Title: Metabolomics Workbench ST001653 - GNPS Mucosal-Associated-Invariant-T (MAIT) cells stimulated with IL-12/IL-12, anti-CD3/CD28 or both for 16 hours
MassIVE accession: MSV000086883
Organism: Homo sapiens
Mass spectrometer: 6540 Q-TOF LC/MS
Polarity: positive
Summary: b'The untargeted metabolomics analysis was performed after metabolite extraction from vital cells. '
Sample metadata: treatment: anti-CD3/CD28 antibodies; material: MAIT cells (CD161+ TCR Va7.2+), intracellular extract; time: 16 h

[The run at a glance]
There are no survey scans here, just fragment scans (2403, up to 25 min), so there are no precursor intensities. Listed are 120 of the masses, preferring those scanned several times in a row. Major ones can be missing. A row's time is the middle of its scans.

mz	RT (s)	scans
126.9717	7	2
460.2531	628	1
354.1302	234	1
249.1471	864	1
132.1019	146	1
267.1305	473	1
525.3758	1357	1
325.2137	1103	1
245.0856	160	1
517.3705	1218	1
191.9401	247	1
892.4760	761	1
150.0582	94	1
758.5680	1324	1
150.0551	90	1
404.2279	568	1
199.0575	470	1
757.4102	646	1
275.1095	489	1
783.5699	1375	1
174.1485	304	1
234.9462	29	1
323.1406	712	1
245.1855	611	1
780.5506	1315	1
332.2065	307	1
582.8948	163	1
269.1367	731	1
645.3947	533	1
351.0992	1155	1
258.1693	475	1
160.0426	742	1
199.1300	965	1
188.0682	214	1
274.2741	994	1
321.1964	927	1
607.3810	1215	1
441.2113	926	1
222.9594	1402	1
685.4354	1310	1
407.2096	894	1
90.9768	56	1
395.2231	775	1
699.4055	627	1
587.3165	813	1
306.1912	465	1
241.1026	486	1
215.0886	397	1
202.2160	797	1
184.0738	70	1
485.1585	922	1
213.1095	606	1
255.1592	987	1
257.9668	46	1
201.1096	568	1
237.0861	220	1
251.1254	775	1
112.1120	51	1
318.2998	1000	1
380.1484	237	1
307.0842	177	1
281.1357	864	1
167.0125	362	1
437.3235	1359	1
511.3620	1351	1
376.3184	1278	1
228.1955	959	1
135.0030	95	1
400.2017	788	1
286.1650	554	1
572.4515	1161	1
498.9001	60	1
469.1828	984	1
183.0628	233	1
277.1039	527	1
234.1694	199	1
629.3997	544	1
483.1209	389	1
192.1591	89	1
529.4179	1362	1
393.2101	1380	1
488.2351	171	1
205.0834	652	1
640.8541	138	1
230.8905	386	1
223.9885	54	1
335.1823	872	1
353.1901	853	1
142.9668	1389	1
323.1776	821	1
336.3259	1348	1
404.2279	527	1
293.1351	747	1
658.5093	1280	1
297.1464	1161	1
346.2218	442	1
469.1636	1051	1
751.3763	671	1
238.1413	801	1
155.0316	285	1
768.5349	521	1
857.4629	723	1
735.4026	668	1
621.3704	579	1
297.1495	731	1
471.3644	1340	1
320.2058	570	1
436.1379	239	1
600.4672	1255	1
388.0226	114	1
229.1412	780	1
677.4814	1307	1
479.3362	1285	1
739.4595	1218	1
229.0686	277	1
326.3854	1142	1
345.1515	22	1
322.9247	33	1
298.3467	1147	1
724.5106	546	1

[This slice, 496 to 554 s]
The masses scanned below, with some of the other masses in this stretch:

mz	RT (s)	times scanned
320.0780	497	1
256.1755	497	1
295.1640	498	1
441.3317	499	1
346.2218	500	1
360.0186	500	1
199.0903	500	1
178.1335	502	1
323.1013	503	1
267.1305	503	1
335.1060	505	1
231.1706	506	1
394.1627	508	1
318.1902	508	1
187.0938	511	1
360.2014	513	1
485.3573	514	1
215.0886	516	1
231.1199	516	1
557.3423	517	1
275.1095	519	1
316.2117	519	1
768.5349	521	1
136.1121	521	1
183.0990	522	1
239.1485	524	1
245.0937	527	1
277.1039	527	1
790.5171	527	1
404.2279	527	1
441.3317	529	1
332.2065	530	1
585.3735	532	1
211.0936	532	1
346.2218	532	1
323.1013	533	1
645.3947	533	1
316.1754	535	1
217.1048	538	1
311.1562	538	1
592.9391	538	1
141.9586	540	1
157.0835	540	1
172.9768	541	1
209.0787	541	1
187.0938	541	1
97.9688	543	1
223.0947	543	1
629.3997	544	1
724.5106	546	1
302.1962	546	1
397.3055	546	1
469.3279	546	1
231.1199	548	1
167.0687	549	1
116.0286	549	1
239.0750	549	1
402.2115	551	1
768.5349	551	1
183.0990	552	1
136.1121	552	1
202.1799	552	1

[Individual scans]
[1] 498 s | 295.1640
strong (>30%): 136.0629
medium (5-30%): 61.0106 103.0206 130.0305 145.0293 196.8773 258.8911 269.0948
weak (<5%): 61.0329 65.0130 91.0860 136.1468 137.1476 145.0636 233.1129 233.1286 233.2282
Best ion formula, uncertain: C15H23N2O4+. This scan alone may not settle the call. Confidence 0.51.
Peak assignments: 136.0629 C7H8N2O+•; 145.0293 C9H5O2+
Ranked candidates for C15H22N2O4 [M+H]+: H-Leu-Tyr-OH, CC(C)CC(N)C(=O)NC(Cc1ccc(O)cc1)C(=O)O 0.19; Ile-Tyr, CCC(C)C(N)C(=O)NC(Cc1ccc(O)cc1)C(=O)O 0.08; none of these 0.73

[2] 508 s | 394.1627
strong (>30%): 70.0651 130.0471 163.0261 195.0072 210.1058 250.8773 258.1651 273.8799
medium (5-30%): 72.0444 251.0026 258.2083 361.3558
Low-mass fragments fit 72.0444 C3H6NO+, 70.0651 C4H8N+.

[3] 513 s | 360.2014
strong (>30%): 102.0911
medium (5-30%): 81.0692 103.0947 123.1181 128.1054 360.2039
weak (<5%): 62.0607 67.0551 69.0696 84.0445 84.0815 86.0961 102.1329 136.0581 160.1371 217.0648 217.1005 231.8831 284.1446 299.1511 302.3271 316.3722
C17H30NO7+; most likely C17H29NO7 as [M+H]+. No structure assigned. Confidence 0.90.
Peak assignments: 81.0692 C6H9+; 102.0911 C5H12NO+; 360.2039 C17H30NO7+ precursor
Ranked candidates for C17H29NO7 [M+H]+: CC1(C)CC(OC(=O)CC(CC(=O)O)C(=O)O)CC(C)(C)N1CCO (in silico) 0.13; none of these 0.87

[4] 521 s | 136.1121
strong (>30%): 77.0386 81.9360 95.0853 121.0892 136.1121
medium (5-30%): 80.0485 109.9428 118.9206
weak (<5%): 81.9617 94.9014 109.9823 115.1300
Ion formula C9H14N+; adduct and structure open. Confidence 0.99.
Peak assignments: 77.0386 C6H5+ loss of C3H9N; 95.0853 C7H11+ loss of C2H3N; 121.0892 C8H11N+•; 136.1121 C9H14N+ precursor

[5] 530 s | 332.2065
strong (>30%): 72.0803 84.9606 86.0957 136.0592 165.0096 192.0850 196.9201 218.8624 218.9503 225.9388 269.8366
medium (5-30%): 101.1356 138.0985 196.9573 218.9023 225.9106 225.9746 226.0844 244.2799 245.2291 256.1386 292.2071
Low-mass fragments fit 86.0957 C5H12N+, 72.0803 C4H10N+.

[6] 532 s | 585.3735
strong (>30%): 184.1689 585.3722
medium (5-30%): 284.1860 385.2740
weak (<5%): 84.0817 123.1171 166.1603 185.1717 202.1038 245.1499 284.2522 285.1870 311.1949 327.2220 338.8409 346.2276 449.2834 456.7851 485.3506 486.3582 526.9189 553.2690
Low-mass fragments fit 123.1171 C9H15+, 84.0817 C5H10N+.

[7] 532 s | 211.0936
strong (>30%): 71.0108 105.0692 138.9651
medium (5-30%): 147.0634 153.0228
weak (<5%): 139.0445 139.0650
Best ion formula, uncertain: C9H16NaO4+. Much of the strong signal is not assigned to this ion.

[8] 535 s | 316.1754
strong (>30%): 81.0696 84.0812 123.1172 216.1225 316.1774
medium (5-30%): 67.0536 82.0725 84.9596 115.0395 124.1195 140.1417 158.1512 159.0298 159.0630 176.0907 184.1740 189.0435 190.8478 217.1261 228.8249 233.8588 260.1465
Best ion formula, uncertain: C15H26NO6+. This scan alone may not settle the call. Confidence 0.81.
Peak assignments: 67.0536 C5H7+; 81.0696 C6H9+; 84.0812 C5H10N+; 115.0395 C5H7O3+; 123.1172 C9H15+; 159.0298 C6H7O5+; 216.1225 C10H18NO4+; 316.1774 C15H26NO6+ precursor

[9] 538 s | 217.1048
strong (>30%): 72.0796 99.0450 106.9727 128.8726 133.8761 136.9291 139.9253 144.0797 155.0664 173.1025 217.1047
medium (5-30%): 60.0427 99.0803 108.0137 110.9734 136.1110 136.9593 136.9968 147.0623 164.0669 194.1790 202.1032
Low-mass fragments fit 173.1025 C6H13N4O2+.

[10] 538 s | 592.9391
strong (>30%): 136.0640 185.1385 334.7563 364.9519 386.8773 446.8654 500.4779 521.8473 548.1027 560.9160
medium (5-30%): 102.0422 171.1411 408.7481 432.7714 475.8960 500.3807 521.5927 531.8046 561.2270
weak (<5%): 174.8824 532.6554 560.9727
Likely inorganic or metal-containing ion. Confidence 0.65.

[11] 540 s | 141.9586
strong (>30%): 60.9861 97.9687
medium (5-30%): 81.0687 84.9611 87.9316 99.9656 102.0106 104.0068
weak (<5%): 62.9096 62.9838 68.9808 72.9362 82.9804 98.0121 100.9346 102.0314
Likely inorganic or metal-containing ion. Confidence 0.80.

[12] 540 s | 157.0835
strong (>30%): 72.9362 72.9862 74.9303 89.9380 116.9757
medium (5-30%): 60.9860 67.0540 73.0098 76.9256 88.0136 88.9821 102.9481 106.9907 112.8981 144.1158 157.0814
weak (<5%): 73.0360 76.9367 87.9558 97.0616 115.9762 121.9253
Likely inorganic or metal-containing ion. This scan alone may not settle the call. Confidence 0.78.

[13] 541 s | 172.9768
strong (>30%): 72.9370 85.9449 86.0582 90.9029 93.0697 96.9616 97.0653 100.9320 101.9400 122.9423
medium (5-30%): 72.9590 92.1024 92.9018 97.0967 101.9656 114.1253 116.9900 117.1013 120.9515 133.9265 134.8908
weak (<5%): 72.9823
Likely inorganic or metal-containing ion. Confidence 0.65.

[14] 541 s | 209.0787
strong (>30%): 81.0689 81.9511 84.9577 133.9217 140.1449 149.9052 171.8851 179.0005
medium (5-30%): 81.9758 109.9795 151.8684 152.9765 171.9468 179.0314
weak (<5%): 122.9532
Best ion formula, uncertain: C9H14NaO4+. Another ion of the same compound would help confirm this. Much of the strong signal is not assigned to this ion.

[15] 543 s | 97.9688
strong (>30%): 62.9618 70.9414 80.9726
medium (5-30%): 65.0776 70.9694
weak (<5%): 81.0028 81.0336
Likely inorganic or metal-containing ion. Confidence 0.80.

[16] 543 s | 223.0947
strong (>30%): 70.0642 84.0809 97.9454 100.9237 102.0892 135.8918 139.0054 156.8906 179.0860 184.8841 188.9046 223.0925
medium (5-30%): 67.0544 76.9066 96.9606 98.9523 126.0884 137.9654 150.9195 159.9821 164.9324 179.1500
Low-mass fragments fit 84.0809 C5H10N+, 67.0544 C5H7+.

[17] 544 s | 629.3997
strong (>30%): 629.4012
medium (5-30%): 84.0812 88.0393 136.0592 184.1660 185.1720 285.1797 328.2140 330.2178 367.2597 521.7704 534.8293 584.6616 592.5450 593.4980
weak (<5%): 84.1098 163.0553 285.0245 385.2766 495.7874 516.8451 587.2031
Low-mass fragments fit 88.0393 C3H6NO2+, 84.0812 C5H10N+.

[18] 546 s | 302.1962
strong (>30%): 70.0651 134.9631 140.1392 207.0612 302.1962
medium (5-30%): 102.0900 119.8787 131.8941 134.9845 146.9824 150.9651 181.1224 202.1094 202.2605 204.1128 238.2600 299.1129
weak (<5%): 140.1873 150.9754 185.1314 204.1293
Best ion formula, uncertain: C15H28NO5+. The call may need more than this one scan. Much of the strong signal is not assigned to this ion.

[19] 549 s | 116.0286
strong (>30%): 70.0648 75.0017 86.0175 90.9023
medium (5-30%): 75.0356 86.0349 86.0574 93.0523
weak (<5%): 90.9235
Precursor loses CH2O to 86.0175.

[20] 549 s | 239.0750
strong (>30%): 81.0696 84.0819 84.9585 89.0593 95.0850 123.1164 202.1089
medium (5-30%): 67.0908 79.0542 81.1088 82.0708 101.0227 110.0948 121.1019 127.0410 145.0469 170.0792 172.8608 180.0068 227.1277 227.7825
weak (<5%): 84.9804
Low-mass fragments fit 121.1019 C9H13+, 101.0227 C4H5O3+, 95.0850 C7H11+, 89.0593 C4H9O2+, 81.0696 C6H9+, 79.0542 C6H7+.

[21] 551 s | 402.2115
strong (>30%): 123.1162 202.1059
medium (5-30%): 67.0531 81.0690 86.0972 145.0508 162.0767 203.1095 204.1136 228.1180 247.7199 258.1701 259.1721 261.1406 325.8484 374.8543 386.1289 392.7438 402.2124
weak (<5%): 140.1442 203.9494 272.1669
Low-mass fragments fit 123.1162 C9H15+, 86.0972 C5H12N+, 81.0690 C6H9+.

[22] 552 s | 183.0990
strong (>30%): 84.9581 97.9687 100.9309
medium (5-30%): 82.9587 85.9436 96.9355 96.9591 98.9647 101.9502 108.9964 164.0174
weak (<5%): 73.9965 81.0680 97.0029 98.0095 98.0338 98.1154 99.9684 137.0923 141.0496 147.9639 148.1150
Likely inorganic or metal-containing ion. Confidence 0.80.

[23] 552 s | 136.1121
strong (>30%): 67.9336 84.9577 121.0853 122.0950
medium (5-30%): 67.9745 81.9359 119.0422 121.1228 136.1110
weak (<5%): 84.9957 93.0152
Best ion formula, uncertain: C9H14N+. Much of the strong signal is not assigned to this ion.

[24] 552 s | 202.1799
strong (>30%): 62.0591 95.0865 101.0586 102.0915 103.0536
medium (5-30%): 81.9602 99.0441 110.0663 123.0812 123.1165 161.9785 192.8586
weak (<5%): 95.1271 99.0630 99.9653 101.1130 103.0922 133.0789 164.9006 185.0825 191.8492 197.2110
Likely 4-Hydroxy-1-(2-hydroxyethyl)-2,2,6,6-tetramethylpiperidine, CC1(C)CC(O)CC(C)(C)N1CCO (C11H23NO2, [M+H]+). Confidence 0.83.
Peak assignments: 62.0591 C2H8NO+; 95.0865 C7H11+; 99.0441 C5H7O2+; 102.0915 C5H12NO+; 123.1165 C9H15+
Ranked candidates for C11H23NO2 [M+H]+: 4-Hydroxy-1-(2-hydroxyethyl)-2,2,6,6-tetramethylpiperidine, CC1(C)CC(O)CC(C)(C)N1CCO 0.83; 1-(methoxymethyl)-2,2,6,6-tetramethylpiperidin-4-ol, COCN1C(C)(C)CC(O)CC1(C)C 0.05; none of these 0.12

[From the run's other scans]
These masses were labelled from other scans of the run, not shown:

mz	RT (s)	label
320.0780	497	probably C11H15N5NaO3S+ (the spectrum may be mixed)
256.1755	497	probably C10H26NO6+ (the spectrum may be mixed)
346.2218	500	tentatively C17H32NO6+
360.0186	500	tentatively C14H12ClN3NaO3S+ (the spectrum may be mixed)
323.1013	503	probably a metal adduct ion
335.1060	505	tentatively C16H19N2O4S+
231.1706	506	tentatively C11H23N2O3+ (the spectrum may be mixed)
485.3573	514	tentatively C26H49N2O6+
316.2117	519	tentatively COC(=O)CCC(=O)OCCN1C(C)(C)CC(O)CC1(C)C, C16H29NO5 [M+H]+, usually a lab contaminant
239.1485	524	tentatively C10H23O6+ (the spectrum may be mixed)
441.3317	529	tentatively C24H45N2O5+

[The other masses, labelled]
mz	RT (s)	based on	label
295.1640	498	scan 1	tentatively C15H23N2O4+
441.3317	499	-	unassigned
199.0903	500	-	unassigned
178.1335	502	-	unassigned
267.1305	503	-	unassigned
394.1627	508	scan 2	unassigned
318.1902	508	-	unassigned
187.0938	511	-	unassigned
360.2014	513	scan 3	probably C17H29NO7 [M+H]+
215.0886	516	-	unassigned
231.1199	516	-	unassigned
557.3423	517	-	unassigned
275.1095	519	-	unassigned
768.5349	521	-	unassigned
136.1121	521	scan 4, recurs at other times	C9H14N+ (perhaps background, or a peak's tail)
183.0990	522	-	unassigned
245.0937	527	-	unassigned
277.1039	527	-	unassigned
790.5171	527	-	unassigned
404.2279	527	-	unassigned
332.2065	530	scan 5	unassigned
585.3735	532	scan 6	unassigned
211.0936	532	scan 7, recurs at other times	tentatively C9H16NaO4+ (the spectrum may be mixed) (perhaps background, or a peak's tail)
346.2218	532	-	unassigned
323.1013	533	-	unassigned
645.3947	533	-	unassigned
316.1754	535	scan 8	tentatively C15H26NO6+
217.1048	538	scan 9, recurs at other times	unassigned (perhaps background, or a peak's tail)
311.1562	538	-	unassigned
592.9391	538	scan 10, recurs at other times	probably an inorganic or metal-containing ion (perhaps background, or a peak's tail)
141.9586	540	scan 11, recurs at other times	probably an inorganic or metal-containing ion (perhaps background, or a peak's tail)
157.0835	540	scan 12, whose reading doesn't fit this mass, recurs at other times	unassigned (perhaps background, or a peak's tail)
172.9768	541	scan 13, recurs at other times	probably an inorganic or metal-containing ion (perhaps background, or a peak's tail)
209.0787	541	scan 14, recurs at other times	tentatively C9H14NaO4+ (the spectrum may be mixed) (perhaps background, or a peak's tail)
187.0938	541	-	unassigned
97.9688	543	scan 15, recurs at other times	probably an inorganic or metal-containing ion (perhaps background, or a peak's tail)
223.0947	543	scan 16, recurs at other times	unassigned (perhaps background, or a peak's tail)
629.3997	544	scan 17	unassigned
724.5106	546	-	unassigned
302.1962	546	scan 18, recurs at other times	tentatively C15H28NO5+ (the spectrum may be mixed) (perhaps background, or a peak's tail)
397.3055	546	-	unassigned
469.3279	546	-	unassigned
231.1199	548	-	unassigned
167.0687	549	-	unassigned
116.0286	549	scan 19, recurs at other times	unassigned (perhaps background, or a peak's tail)
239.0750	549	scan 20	unassigned
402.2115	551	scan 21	unassigned
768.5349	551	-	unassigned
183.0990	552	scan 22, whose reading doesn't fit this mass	unassigned
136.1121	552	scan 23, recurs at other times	tentatively C9H14N+ (the spectrum may be mixed) (perhaps background, or a peak's tail)
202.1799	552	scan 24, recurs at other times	likely 4-Hydroxy-1-(2-hydroxyethyl)-2,2,6,6-tetramethylpiperidine, C11H23NO2 [M+H]+, usually a lab contaminant (perhaps background, or a peak's tail)